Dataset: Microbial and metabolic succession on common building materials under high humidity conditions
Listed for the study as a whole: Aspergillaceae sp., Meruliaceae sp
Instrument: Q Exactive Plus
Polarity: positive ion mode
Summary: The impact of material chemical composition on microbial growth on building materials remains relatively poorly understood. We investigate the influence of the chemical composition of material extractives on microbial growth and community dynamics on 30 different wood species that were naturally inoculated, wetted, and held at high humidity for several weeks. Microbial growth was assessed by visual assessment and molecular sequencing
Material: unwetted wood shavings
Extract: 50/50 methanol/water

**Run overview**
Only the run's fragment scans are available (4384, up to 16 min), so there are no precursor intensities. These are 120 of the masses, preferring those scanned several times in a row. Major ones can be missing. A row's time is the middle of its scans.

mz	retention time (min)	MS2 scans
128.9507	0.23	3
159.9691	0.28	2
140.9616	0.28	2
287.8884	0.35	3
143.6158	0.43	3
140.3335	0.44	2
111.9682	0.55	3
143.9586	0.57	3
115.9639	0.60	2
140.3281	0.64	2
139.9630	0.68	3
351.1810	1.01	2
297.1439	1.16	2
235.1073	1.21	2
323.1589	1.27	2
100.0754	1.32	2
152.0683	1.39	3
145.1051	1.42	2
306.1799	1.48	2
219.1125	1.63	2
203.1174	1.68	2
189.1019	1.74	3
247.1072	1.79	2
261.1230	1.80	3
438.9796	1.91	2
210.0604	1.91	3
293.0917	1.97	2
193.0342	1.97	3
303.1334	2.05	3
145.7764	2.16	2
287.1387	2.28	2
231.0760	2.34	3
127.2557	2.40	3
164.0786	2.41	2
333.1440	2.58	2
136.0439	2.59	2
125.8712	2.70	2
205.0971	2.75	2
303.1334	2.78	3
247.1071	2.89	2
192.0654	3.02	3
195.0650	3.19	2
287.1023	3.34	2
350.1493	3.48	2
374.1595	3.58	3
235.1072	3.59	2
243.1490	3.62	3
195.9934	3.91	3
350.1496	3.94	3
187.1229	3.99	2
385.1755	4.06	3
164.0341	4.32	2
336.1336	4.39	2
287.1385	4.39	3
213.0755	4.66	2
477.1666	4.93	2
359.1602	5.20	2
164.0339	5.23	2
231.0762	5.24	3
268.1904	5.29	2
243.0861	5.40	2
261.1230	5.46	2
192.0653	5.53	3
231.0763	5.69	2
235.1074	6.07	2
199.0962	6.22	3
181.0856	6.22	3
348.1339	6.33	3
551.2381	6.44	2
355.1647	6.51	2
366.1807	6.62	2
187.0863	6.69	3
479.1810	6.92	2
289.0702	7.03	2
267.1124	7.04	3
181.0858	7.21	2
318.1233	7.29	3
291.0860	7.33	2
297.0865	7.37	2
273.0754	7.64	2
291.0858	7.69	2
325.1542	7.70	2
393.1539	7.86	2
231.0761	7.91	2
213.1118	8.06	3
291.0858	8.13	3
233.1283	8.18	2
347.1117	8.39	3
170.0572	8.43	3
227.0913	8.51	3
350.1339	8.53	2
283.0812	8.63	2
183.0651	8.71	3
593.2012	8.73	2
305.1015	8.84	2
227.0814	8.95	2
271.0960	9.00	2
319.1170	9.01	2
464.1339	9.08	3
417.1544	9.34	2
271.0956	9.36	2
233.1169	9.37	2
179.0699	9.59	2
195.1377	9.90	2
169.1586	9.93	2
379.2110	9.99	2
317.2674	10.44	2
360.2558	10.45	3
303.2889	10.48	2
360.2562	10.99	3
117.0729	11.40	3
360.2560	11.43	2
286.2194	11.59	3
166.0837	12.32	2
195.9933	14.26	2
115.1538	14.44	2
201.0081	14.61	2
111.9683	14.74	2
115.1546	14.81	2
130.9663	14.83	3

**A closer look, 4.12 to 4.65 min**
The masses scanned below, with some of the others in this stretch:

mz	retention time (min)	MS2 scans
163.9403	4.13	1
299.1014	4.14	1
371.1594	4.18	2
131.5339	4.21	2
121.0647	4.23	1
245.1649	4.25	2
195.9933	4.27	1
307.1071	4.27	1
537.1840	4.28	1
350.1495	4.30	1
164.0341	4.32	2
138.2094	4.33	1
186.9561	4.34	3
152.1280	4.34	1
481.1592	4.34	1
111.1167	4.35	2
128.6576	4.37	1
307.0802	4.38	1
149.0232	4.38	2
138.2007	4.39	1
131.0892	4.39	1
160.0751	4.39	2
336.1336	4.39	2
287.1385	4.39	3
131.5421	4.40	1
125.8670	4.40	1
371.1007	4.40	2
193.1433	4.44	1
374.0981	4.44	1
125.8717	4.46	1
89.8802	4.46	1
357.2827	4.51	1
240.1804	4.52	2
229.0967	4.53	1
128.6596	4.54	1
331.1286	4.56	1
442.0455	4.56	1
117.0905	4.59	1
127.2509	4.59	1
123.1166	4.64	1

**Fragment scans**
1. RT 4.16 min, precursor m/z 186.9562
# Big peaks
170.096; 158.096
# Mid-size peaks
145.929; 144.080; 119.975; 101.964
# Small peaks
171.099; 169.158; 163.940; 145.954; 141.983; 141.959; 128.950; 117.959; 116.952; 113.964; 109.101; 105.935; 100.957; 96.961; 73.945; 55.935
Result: Reads as inorganic or metal-containing ion. A better scan would help confirm this.

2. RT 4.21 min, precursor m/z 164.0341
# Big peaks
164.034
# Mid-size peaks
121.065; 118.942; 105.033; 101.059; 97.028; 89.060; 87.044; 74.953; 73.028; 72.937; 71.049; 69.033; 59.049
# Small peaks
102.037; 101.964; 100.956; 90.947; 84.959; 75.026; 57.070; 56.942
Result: Fragments: 105.033 C7H5O+, 97.028 C5H5O2+. Best ion formula, uncertain: C8H6NO3+.

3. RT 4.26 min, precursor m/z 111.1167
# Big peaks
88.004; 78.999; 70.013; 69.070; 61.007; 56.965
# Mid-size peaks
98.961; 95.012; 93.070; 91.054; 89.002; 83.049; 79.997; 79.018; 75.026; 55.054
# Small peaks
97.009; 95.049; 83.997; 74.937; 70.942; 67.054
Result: Losses from the precursor: C3H6 to 69.070, C4H8 to 55.054. Best ion formula, uncertain: C8H15+. Possibly formed in the source. Some main peaks are unassigned, so the spectrum may be mixed.

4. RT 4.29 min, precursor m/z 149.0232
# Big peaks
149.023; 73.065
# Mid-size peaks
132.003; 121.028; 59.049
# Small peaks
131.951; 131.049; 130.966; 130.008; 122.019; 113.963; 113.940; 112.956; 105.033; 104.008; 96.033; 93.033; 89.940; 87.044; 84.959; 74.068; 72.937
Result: Losses from the precursor: CO to 121.028. Best ion formula, uncertain: C8H5O3+. Possibly formed in the source.

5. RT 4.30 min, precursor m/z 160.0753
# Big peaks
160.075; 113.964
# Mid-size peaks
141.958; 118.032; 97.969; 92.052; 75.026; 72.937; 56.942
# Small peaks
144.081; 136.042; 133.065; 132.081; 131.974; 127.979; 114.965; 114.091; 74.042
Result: Composition C10H10NO+; not identified further. Possibly formed in the source. Some main peaks are unassigned, so the spectrum may be mixed.

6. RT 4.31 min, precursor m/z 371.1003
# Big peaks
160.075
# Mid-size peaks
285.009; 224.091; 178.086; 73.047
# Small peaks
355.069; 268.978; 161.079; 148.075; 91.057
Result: Reads as siloxane background ion.

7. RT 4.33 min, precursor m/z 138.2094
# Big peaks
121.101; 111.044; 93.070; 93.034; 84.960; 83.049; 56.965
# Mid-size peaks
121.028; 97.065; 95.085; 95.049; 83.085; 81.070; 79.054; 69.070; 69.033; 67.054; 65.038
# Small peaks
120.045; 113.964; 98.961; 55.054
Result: Formula: undetermined. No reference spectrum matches.

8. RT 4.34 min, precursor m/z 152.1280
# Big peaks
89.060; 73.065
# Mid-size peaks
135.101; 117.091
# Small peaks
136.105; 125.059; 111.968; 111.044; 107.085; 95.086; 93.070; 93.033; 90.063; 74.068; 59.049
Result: Losses from the precursor: NH3 to 135.101, H2O + NH3 to 117.091. Tentatively 2-(2-Ethoxyethoxy)ethanol, CCOCCOCCO (C6H14O3, [M+NH4]+). Class: Organooxygen compounds.
Ranked candidates for C6H14O3 [M+NH4]+: 2-(2-Ethoxyethoxy)ethanol, CCOCCOCCO, p=0.54; not listed, p=0.46

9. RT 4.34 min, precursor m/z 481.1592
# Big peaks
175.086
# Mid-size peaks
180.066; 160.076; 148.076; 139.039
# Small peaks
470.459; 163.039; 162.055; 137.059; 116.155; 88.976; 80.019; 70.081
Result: Low-mass fragments fit 139.039 C7H7O3+. Formula candidates: C25H25N2O8+, score 0.32. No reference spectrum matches.

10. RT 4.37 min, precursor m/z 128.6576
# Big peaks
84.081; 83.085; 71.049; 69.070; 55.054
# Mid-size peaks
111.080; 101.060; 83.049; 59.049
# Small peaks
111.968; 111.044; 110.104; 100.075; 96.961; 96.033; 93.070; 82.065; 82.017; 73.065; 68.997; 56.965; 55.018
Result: Formula: undetermined. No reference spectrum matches.

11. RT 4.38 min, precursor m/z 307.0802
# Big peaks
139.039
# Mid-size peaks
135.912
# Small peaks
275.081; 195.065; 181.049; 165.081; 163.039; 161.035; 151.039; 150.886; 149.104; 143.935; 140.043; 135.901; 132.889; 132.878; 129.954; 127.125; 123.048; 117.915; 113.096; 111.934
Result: Composition C15H15O7+; not identified further. A better scan would help confirm this.

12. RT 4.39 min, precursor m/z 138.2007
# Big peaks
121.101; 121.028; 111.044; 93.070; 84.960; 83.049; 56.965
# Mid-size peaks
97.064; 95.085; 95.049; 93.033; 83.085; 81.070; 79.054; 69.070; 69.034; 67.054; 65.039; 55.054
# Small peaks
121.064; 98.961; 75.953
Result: Formula: undetermined. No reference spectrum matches.

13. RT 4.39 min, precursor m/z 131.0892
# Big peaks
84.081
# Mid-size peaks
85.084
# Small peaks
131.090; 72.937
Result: Ion C6H12NO2+, likely [M+H]+ of C6H11NO2; structure open. What was isolated is the M+1 isotope of that ion.

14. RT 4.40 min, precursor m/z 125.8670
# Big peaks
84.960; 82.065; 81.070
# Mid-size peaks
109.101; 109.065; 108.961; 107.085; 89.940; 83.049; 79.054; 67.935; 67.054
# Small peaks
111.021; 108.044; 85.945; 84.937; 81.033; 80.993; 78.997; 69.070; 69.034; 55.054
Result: Formula: undetermined. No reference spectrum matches.

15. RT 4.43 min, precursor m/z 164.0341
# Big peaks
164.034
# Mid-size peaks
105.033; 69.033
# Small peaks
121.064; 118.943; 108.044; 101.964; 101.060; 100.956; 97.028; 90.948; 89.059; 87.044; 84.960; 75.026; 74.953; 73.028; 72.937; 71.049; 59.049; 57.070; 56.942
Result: Best ion formula, uncertain: C8H6NO3+.

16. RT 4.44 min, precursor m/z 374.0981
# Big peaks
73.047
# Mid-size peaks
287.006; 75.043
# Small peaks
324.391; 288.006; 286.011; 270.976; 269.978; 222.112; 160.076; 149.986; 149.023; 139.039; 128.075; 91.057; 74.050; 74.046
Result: Reads as metal adduct ion.

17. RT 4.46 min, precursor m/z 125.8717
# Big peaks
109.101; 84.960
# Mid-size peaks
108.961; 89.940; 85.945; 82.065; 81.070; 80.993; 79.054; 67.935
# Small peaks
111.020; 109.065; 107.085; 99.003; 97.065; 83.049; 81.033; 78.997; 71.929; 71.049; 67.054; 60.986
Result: Formula: undetermined. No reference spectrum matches.

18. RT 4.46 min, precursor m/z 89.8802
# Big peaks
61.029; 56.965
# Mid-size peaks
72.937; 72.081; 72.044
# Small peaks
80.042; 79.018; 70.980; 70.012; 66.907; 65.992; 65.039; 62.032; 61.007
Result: Formula: undetermined. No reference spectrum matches.

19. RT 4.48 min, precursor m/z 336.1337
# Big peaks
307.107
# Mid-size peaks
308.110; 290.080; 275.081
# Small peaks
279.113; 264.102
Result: Formula candidates: C19H18N3O3+, score 0.88. Top candidate: [M+H]+ of C19H17N3O3. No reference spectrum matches.

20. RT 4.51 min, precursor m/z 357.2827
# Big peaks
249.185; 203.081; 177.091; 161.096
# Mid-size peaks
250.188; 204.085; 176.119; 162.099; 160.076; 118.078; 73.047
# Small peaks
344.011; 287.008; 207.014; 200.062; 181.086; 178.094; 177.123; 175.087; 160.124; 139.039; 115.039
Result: Best ion formula, uncertain: C20H38NO4+. What was isolated is the M+1 isotope of that ion.

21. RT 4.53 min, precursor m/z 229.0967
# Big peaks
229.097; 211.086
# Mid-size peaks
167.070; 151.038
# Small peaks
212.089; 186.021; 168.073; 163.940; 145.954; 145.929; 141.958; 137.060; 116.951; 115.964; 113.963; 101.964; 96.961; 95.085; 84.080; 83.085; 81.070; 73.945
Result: Ion C13H13N2O2+, likely [M+H]+ of C13H12N2O2; structure open.

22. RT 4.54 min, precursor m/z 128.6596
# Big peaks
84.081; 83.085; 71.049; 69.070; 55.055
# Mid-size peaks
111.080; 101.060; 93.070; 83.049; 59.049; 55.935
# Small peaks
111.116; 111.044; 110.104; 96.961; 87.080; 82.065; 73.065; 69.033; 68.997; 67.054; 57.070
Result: Formula: undetermined. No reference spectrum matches.

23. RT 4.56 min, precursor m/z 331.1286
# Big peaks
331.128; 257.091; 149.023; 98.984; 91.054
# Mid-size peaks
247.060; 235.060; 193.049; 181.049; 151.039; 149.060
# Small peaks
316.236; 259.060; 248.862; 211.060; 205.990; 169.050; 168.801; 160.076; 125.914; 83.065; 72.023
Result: Low-mass fragments fit 91.054 C7H7+. Possible markers: 91.054 (benzyl or tropylium). Formula candidates: C17H19N2O5+, score 0.59. Top candidate: [M+H]+ of C17H18N2O5. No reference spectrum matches.

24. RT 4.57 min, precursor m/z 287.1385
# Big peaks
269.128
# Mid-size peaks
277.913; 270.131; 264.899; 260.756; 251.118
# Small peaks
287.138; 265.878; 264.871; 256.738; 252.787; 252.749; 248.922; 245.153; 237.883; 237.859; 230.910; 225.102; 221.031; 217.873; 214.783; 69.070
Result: Losses from the precursor: H2O to 269.128, 2 H2O to 251.118. Ion C16H19N2O3+, likely [M+H]+ of C16H18N2O3; structure open.
Ranked candidates for C16H18N2O3 [M+H]+: Pilosine, Cn1cncc1CC1COC(=O)C1C(O)c1ccccc1, p=0.23; Epiisopiloturine, Cn1cnc(CC2COC(=O)C2C(O)c2ccccc2)c1, p=0.09; not listed, p=0.68

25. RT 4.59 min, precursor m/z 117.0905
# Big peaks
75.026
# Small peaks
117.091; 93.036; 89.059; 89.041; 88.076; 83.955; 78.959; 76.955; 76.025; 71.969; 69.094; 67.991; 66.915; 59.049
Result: Composition C6H13O2+; not identified further. Possibly formed in the source. Some main peaks are unassigned, so the spectrum may be mixed.

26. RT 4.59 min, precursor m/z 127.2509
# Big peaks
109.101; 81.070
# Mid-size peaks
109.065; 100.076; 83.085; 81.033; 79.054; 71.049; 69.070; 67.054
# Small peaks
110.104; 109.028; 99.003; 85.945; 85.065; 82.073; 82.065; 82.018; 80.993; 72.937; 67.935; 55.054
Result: Formula: undetermined. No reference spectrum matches.

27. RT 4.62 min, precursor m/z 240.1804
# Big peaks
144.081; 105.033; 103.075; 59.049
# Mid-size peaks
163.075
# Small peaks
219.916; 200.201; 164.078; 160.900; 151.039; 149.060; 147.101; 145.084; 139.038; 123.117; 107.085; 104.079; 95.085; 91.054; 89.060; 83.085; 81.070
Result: Fragment formulas: 123.117 C9H15+, 103.075 C5H11O2+, 95.085 C7H11+, 89.060 C4H9O2+, 83.085 C6H11+, 59.049 C3H7O+. [M+NH4]+ of C10H22O5: Tetraglyme, COCCOCCOCCOCCOC. Class: Organooxygen compounds.
Ranked candidates for C10H22O5 [M+NH4]+: Tetraglyme, COCCOCCOCCOCCOC, p=0.93; not listed, p=0.07

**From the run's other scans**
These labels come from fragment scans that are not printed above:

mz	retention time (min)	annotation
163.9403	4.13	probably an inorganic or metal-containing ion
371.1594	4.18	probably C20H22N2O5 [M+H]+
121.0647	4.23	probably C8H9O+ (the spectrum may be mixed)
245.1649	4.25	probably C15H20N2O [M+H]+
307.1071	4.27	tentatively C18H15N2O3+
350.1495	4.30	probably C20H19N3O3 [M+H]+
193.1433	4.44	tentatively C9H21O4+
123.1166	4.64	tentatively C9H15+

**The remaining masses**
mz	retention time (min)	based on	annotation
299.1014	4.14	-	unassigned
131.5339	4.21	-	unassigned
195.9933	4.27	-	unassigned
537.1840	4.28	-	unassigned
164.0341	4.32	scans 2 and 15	tentatively C8H6NO3+
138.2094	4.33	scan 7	unassigned
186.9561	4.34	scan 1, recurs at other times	probably an inorganic or metal-containing ion (perhaps background, or a peak's tail)
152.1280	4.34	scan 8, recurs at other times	tentatively 2-(2-Ethoxyethoxy)ethanol, C6H14O3 [M+NH4]+, usually a lab contaminant (perhaps background, or a peak's tail)
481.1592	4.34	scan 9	unassigned
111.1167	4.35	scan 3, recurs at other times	tentatively C8H15+ (the spectrum may be mixed) (perhaps background, or a peak's tail)
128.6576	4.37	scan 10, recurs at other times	unassigned (perhaps background, or a peak's tail)
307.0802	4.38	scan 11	probably C15H15O7+
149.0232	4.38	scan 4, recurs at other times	tentatively C8H5O3+ (perhaps background, or a peak's tail)
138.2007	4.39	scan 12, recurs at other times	unassigned (perhaps background, or a peak's tail)
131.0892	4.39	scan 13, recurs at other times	perhaps an isotope peak of C6H12NO2+ (perhaps background, or a peak's tail)
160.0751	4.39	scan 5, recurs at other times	probably C10H10NO+ (the spectrum may be mixed) (perhaps background, or a peak's tail)
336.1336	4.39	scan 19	unassigned
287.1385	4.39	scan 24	probably C16H18N2O3 [M+H]+
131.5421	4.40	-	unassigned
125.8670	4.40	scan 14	unassigned
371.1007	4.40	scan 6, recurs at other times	probably a siloxane background ion (perhaps background, or a peak's tail)
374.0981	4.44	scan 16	probably a metal adduct ion
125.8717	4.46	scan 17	unassigned
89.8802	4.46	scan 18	unassigned
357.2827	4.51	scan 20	perhaps an isotope peak of C20H38NO4+
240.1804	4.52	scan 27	Tetraglyme, C10H22O5 [M+NH4]+, usually a lab contaminant
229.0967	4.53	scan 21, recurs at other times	probably C13H12N2O2 [M+H]+ (perhaps background, or a peak's tail)
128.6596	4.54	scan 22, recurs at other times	unassigned (perhaps background, or a peak's tail)
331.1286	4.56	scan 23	unassigned
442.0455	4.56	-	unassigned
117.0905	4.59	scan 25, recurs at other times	probably C6H13O2+ (the spectrum may be mixed) (perhaps background, or a peak's tail)
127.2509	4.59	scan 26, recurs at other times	unassigned (perhaps background, or a peak's tail)